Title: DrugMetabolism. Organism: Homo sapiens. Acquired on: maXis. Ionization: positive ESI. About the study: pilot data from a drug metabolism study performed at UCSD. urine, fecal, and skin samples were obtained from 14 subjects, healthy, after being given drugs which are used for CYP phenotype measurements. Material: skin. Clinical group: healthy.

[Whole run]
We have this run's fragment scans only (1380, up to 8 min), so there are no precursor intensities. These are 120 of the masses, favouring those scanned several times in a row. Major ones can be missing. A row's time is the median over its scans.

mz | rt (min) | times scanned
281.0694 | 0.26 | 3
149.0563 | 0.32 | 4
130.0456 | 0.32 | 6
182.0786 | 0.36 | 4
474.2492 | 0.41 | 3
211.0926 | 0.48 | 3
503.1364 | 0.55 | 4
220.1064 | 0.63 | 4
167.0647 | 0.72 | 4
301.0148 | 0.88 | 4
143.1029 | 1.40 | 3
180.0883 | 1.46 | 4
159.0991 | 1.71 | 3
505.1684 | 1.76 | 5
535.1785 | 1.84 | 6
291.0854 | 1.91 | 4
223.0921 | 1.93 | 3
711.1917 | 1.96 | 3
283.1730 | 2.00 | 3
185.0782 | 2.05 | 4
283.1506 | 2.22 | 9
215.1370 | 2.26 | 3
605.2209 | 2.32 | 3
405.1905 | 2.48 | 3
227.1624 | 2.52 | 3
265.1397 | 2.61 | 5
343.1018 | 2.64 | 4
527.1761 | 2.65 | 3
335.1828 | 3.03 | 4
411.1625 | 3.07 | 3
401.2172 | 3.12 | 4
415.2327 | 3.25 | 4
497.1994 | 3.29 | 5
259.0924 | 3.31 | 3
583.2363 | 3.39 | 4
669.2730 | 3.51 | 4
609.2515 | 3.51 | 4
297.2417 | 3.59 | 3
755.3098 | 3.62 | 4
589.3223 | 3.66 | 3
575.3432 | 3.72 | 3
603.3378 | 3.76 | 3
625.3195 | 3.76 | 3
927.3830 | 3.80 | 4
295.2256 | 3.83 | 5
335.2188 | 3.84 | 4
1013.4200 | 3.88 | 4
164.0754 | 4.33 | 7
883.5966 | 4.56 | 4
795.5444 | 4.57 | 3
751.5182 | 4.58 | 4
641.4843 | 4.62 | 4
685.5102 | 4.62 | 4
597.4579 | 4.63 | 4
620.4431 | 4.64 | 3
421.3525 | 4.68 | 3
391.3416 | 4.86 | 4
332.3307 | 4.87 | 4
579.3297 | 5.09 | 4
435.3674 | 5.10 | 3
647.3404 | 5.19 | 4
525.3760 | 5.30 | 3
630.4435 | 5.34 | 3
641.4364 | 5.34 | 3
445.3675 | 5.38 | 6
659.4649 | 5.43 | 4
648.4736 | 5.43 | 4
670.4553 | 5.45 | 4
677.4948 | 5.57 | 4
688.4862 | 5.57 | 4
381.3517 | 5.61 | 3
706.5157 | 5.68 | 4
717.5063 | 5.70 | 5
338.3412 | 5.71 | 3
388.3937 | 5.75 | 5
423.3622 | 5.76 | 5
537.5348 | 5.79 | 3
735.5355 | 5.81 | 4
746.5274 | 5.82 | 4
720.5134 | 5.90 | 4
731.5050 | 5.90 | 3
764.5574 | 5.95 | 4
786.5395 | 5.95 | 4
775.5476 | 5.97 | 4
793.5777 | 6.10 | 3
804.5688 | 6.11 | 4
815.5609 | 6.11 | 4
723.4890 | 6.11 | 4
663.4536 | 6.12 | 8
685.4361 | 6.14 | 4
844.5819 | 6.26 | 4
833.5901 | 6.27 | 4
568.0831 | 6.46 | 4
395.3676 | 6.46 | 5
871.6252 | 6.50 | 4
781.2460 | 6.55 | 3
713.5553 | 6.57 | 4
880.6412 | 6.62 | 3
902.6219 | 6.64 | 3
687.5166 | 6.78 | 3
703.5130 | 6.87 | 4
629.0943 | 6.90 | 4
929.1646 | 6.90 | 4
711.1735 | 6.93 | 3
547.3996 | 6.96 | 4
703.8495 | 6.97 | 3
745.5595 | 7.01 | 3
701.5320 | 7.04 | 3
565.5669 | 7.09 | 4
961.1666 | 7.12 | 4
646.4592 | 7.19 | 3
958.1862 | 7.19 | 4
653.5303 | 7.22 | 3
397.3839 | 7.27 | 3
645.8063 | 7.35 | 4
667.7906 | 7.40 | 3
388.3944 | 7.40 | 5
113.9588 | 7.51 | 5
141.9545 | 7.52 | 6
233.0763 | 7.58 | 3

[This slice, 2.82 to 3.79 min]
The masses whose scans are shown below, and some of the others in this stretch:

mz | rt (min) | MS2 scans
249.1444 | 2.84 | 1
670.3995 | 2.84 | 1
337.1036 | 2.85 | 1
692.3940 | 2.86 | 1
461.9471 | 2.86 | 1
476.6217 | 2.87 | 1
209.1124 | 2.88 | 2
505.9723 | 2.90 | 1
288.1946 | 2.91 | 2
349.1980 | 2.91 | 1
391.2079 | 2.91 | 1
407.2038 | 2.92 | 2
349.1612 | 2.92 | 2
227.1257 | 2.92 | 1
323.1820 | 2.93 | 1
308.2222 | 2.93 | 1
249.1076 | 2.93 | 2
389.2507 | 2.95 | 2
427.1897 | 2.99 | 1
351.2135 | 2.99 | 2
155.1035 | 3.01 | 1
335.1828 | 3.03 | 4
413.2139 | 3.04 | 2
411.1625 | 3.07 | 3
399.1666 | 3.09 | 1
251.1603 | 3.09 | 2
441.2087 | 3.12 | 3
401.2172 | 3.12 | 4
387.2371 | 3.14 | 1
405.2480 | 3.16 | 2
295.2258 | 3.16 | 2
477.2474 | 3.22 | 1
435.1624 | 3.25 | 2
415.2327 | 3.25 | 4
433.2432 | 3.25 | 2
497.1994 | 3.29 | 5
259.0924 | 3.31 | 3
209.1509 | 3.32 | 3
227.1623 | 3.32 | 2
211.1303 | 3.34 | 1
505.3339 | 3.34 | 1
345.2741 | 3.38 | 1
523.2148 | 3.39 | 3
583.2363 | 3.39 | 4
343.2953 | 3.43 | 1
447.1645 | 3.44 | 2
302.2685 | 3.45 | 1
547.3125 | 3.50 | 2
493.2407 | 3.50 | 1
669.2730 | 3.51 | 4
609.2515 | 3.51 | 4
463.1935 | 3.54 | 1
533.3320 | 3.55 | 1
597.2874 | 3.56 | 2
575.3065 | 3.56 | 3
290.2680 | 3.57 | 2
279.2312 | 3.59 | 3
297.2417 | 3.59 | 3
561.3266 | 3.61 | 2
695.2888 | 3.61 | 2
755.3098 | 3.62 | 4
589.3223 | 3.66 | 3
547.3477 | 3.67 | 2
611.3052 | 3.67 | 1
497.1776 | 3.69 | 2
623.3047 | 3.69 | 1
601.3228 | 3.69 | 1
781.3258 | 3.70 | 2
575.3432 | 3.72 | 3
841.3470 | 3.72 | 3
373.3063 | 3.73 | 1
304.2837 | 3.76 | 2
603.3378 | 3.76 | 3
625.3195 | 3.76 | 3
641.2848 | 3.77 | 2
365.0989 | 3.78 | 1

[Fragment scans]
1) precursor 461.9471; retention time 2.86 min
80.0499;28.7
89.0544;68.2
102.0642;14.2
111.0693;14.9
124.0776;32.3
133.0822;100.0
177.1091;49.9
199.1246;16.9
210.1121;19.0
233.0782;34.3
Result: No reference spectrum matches. No formula scored well. Low-mass fragments fit 102.0642 C3H8N3O+, 80.0499 C5H6N+.

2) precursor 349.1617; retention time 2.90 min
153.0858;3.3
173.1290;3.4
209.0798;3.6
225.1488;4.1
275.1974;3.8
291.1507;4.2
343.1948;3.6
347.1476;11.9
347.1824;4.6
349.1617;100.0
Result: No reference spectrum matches. No formula scored well. Mass differences fit C6H8O6 to 173.1290.

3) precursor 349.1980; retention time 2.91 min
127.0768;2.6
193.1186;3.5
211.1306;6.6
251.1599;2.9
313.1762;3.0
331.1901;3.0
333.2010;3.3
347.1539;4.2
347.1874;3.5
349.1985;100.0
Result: Ion formula probably C20H29O5+. This scan alone may not settle the call.

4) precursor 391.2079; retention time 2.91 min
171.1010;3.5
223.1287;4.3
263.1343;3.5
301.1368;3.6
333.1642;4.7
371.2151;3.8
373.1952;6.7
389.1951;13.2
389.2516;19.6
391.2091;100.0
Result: Ion formula probably C20H32NaO6+. This spectrum alone may not be enough to confirm it.

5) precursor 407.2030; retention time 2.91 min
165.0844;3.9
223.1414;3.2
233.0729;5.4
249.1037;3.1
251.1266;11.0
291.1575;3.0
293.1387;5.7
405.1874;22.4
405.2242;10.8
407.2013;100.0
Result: Ion formula probably C20H32NaO7+. This spectrum alone may not be enough to confirm it.

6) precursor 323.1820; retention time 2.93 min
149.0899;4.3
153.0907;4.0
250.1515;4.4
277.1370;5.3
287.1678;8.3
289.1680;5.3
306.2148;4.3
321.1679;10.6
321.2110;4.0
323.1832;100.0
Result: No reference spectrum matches. No formula scored well. Mass differences fit C2H6O to 277.1370. Low-mass fragments fit 149.0899 C5H13N2O3+.

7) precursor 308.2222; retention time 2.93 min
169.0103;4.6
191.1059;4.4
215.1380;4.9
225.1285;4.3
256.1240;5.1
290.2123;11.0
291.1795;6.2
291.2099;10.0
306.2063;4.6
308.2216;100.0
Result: Ion formula probably C18H30NO3+.

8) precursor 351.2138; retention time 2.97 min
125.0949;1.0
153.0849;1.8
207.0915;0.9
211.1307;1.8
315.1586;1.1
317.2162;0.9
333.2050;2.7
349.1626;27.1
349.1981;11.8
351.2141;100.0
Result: Ion formula probably C18H32NaO5+.

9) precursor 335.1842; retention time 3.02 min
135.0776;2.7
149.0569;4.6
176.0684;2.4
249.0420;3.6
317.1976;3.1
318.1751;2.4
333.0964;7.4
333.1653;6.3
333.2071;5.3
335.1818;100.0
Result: Ion formula probably C17H28NaO5+. This ion alone may not settle the call.

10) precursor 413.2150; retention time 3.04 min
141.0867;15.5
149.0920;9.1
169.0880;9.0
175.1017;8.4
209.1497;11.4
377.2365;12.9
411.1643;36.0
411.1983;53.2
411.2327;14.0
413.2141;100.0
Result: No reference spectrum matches. No formula scored well. Mass differences fit HCl to 377.2365.

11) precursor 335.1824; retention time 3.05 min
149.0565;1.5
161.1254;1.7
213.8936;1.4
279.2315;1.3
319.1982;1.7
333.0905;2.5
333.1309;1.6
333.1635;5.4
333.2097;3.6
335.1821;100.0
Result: Ion formula probably C17H28NaO5+. This ion alone may not settle the call.

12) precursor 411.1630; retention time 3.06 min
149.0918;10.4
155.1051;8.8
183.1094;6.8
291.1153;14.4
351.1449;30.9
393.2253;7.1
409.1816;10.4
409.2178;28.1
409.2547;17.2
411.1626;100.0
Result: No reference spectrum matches. No formula scored well.

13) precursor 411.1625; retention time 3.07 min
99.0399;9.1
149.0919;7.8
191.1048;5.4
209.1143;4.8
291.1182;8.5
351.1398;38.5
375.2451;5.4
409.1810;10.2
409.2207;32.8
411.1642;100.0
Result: Ion formula probably C18H28NaO9+.
Assigned peaks:
- 411.1642 C18H28NaO9+ precursor
- 351.1398 C16H24NaO7+ loss of C2H4O2
- 291.1182 C14H20NaO5+
- 149.0919 C8H14NaO+
- 99.0399 C3H8NaO2+

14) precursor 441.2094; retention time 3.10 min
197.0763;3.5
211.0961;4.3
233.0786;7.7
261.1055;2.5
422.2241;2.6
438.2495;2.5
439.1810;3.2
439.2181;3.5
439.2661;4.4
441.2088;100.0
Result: Ion formula probably C20H34NaO9+. This ion alone may not settle the call.

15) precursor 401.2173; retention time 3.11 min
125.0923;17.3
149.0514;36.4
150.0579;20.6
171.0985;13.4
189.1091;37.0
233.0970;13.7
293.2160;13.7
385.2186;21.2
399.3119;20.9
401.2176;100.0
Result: Ion formula probably C20H33O8+. This ion alone may not settle the call. Some main peaks are unassigned, so the spectrum may be mixed.

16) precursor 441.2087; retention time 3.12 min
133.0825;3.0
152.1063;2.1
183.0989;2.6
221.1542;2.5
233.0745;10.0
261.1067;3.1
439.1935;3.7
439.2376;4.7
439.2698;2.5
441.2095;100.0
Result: Ion formula probably C20H34NaO9+. This ion alone may not settle the call.

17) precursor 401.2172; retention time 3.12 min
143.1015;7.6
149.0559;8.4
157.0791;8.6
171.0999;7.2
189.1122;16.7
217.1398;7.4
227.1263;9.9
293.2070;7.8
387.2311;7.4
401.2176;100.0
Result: Ion formula probably C20H33O8+. This ion alone may not settle the call.

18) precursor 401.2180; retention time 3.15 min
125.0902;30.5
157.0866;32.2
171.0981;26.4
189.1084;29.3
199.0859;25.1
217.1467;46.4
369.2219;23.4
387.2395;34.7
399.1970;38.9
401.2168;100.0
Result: Ion formula probably C20H33O8+. This ion alone may not settle the call. Some main peaks are unassigned, so the spectrum may be mixed.

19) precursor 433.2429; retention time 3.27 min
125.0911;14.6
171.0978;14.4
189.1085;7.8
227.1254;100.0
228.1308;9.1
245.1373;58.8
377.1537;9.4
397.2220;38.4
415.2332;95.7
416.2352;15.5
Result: Ion formula probably C21H37O9+.
Assigned peaks:
- 415.2332 C21H35O8+ loss of H2O
- 397.2220 C21H33O7+ loss of 2 H2O
- 245.1373 C12H21O5+
- 227.1254 C12H19O4+

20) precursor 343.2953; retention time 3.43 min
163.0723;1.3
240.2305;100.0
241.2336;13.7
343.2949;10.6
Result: Ion formula C19H39N2O3+; adduct and structure open.
Assigned peaks:
- 343.2949 C19H39N2O3+ precursor
- 240.2305 C15H30NO+

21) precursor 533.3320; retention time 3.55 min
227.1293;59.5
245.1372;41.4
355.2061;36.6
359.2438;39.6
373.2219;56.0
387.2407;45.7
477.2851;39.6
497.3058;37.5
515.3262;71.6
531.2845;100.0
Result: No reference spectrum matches. No formula scored well. Mass differences fit 2 H2O to 497.3058.

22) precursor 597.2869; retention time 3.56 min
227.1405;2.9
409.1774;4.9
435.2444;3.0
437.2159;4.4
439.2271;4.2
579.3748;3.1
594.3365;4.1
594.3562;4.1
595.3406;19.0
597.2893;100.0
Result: Ion formula C28H46NaO12+; adduct and structure open. This ion alone may not settle the call.

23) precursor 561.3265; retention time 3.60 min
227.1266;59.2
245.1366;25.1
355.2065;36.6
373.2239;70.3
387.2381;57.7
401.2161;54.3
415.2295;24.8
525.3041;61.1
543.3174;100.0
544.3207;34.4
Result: Ion formula probably C28H49O11+.
Assigned peaks:
- 543.3174 C28H47O10+ loss of H2O
- 525.3041 C28H45O9+ loss of 2 H2O
- 415.2295 C21H35O8+
- 401.2161 C20H33O8+
- 387.2381 C20H35O7+
- 373.2239 C19H33O7+
- 355.2065 C19H31O6+
- 245.1366 C12H21O5+
- 227.1266 C12H19O4+

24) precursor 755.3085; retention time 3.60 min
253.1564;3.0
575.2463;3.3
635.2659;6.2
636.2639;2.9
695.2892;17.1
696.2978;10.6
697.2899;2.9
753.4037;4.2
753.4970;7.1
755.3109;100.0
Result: Ion formula probably C34H52NaO17+.
Assigned peaks:
- 755.3109 C34H52NaO17+ precursor
- 575.2463 C28H40NaO11+

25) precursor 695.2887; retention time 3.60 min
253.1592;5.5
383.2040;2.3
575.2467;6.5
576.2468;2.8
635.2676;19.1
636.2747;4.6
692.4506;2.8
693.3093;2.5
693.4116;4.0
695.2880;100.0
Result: Ion formula probably C32H48NaO15+.
Assigned peaks:
- 695.2880 C32H48NaO15+ precursor
- 253.1592 C18H21O+

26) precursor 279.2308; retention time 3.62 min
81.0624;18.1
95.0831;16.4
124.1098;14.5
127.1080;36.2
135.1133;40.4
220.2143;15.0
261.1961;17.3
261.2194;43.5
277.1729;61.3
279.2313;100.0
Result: Ion formula probably C18H31O2+.

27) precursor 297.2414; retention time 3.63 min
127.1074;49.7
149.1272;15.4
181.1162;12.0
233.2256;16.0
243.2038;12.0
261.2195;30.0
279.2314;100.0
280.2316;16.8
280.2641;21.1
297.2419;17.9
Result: Ion formula C18H33O3+; adduct and structure open.
Assigned peaks:
- 297.2419 C18H33O3+ precursor
- 279.2314 C18H31O2+ loss of H2O
- 261.2195 C18H29O+ loss of 2 H2O
- 233.2256 C17H29+ loss of CH2O2 + H2O

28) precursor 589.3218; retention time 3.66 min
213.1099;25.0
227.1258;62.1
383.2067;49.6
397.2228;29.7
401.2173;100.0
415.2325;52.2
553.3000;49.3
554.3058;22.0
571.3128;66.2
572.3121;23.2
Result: Ion formula probably C29H49O12+.
Assigned peaks:
- 571.3128 C29H47O11+ loss of H2O
- 553.3000 C29H45O10+ loss of 2 H2O
- 415.2325 C21H35O8+
- 401.2173 C20H33O8+
- 397.2228 C21H33O7+
- 383.2067 C20H31O7+
- 227.1258 C12H19O4+
- 213.1099 C11H17O4+

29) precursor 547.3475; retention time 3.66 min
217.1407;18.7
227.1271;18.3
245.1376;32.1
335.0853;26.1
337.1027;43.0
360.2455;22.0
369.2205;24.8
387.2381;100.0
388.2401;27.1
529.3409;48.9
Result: Ion formula probably C28H51O10+.
Assigned peaks:
- 387.2381 C20H35O7+
- 245.1376 C12H21O5+
- 227.1271 C12H19O4+
- 217.1407 C11H21O4+

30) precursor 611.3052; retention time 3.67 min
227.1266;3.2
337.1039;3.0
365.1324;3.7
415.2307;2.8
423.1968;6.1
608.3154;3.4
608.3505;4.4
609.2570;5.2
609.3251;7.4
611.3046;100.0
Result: Ion formula C29H48NaO12+; adduct and structure open. This ion alone may not settle the call.

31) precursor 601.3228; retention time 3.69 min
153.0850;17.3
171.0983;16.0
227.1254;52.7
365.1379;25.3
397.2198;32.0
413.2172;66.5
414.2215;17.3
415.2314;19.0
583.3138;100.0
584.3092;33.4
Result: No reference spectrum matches. Formula candidates: C31H45N4O8+, score 0.16. Mass differences fit H2O to 583.3138.

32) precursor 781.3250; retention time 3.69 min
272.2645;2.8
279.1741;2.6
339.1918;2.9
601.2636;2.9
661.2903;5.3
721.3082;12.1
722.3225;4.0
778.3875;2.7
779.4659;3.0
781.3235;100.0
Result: Ion formula probably C36H54NaO17+. This scan alone may not settle the call.
Assigned peaks:
- 781.3235 C36H54NaO17+ precursor
- 279.1741 C20H23O+

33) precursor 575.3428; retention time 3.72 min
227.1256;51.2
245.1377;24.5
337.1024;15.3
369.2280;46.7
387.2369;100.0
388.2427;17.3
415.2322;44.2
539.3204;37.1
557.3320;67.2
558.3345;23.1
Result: Ion formula probably C29H51O11+.
Assigned peaks:
- 557.3320 C29H49O10+ loss of H2O
- 539.3204 C29H47O9+ loss of 2 H2O
- 415.2322 C21H35O8+
- 387.2369 C20H35O7+
- 369.2280 C20H33O6+
- 245.1377 C12H21O5+
- 227.1256 C12H19O4+

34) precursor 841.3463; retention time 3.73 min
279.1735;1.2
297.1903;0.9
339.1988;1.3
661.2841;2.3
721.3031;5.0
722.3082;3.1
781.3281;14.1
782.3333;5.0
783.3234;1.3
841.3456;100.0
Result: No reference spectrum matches. No formula scored well. Mass differences fit C2H4O2 to 781.3281, C6H12O6 to 661.2841.

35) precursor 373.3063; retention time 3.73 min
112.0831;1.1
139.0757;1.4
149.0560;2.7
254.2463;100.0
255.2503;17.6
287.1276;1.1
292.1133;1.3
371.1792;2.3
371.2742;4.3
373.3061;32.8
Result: [M+H]+ of C20H40N2O4; a weak lead is CCCCCCCCCCCCCC(=O)NCCN(CCO)CC(=O)O or something close to it.
Assigned peaks:
- 373.3061 C20H41N2O4+ precursor
- 254.2463 C16H32NO+

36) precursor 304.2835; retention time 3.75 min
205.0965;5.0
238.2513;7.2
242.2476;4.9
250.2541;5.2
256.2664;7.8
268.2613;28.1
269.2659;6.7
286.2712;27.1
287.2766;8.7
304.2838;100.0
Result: Ion formula probably C17H38NO3+.
Assigned peaks:
- 304.2838 C17H38NO3+ precursor
- 286.2712 C17H36NO2+ loss of H2O
- 268.2613 C17H34NO+ loss of 2 H2O
- 250.2541 C17H32N+ loss of 3 H2O
- 242.2476 C15H32NO+ loss of C2H6O2
- 238.2513 C16H32N+

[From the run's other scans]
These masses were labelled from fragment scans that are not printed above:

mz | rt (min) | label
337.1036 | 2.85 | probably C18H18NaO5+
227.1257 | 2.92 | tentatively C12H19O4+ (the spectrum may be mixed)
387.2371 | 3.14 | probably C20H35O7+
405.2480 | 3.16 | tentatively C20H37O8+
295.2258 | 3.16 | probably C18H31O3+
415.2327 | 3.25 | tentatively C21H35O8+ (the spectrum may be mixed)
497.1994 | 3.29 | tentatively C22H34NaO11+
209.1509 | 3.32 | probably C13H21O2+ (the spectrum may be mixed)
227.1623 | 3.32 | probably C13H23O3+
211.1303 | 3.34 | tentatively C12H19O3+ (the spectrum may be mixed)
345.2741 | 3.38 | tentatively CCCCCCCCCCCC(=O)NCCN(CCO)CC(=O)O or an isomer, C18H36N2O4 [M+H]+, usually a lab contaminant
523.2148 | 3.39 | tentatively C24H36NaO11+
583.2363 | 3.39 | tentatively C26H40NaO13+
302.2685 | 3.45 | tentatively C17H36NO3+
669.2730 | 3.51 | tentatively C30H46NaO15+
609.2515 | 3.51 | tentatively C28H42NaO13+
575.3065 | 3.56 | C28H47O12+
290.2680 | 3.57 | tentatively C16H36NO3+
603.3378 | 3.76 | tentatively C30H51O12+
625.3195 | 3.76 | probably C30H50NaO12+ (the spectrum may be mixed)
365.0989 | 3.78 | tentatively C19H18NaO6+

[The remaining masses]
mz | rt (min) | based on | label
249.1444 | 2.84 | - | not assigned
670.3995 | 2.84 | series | likely a PEG-type polymer or detergent, in a series 44.026 Da apart in neutral mass
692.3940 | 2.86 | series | likely a PEG-type polymer or detergent, in a series 44.026 Da apart in neutral mass
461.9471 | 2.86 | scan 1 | not assigned
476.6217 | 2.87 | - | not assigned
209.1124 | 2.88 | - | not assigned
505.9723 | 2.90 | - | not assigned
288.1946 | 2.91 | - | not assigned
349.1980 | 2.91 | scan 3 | tentatively C20H29O5+
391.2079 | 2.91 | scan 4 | tentatively C20H32NaO6+
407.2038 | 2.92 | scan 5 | tentatively C20H32NaO7+
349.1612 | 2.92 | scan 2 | not assigned
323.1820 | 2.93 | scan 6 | not assigned
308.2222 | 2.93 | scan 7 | tentatively C18H30NO3+
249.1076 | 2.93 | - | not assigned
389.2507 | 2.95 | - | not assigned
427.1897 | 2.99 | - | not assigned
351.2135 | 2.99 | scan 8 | tentatively C18H32NaO5+
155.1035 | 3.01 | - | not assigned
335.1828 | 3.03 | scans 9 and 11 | tentatively C17H28NaO5+
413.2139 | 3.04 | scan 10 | not assigned
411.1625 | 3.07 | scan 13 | tentatively C18H28NaO9+
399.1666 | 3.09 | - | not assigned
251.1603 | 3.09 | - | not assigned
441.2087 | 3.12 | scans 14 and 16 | tentatively C20H34NaO9+
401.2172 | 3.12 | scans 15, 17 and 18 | tentatively C20H33O8+ (the spectrum may be mixed)
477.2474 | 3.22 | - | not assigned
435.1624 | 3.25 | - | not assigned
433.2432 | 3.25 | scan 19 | tentatively C21H37O9+
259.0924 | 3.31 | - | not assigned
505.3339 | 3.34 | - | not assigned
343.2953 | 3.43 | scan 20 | C19H39N2O3+
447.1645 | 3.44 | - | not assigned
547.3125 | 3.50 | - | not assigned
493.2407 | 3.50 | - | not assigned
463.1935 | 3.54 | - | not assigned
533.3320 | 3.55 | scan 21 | not assigned
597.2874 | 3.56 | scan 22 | probably C28H46NaO12+
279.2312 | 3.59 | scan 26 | tentatively C18H31O2+
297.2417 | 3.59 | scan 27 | C18H33O3+
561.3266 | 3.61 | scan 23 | tentatively C28H49O11+
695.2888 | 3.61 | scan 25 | tentatively C32H48NaO15+
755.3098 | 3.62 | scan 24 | tentatively C34H52NaO17+
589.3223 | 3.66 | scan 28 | tentatively C29H49O12+
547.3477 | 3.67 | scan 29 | tentatively C28H51O10+
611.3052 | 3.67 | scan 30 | probably C29H48NaO12+
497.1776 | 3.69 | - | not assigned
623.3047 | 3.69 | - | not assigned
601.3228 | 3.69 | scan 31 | not assigned
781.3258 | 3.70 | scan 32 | tentatively C36H54NaO17+
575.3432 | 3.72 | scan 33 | tentatively C29H51O11+
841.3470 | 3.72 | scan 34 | not assigned
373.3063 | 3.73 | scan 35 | tentatively CCCCCCCCCCCCCC(=O)NCCN(CCO)CC(=O)O or an isomer, C20H40N2O4 [M+H]+, usually a lab contaminant
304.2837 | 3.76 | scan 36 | tentatively C17H38NO3+
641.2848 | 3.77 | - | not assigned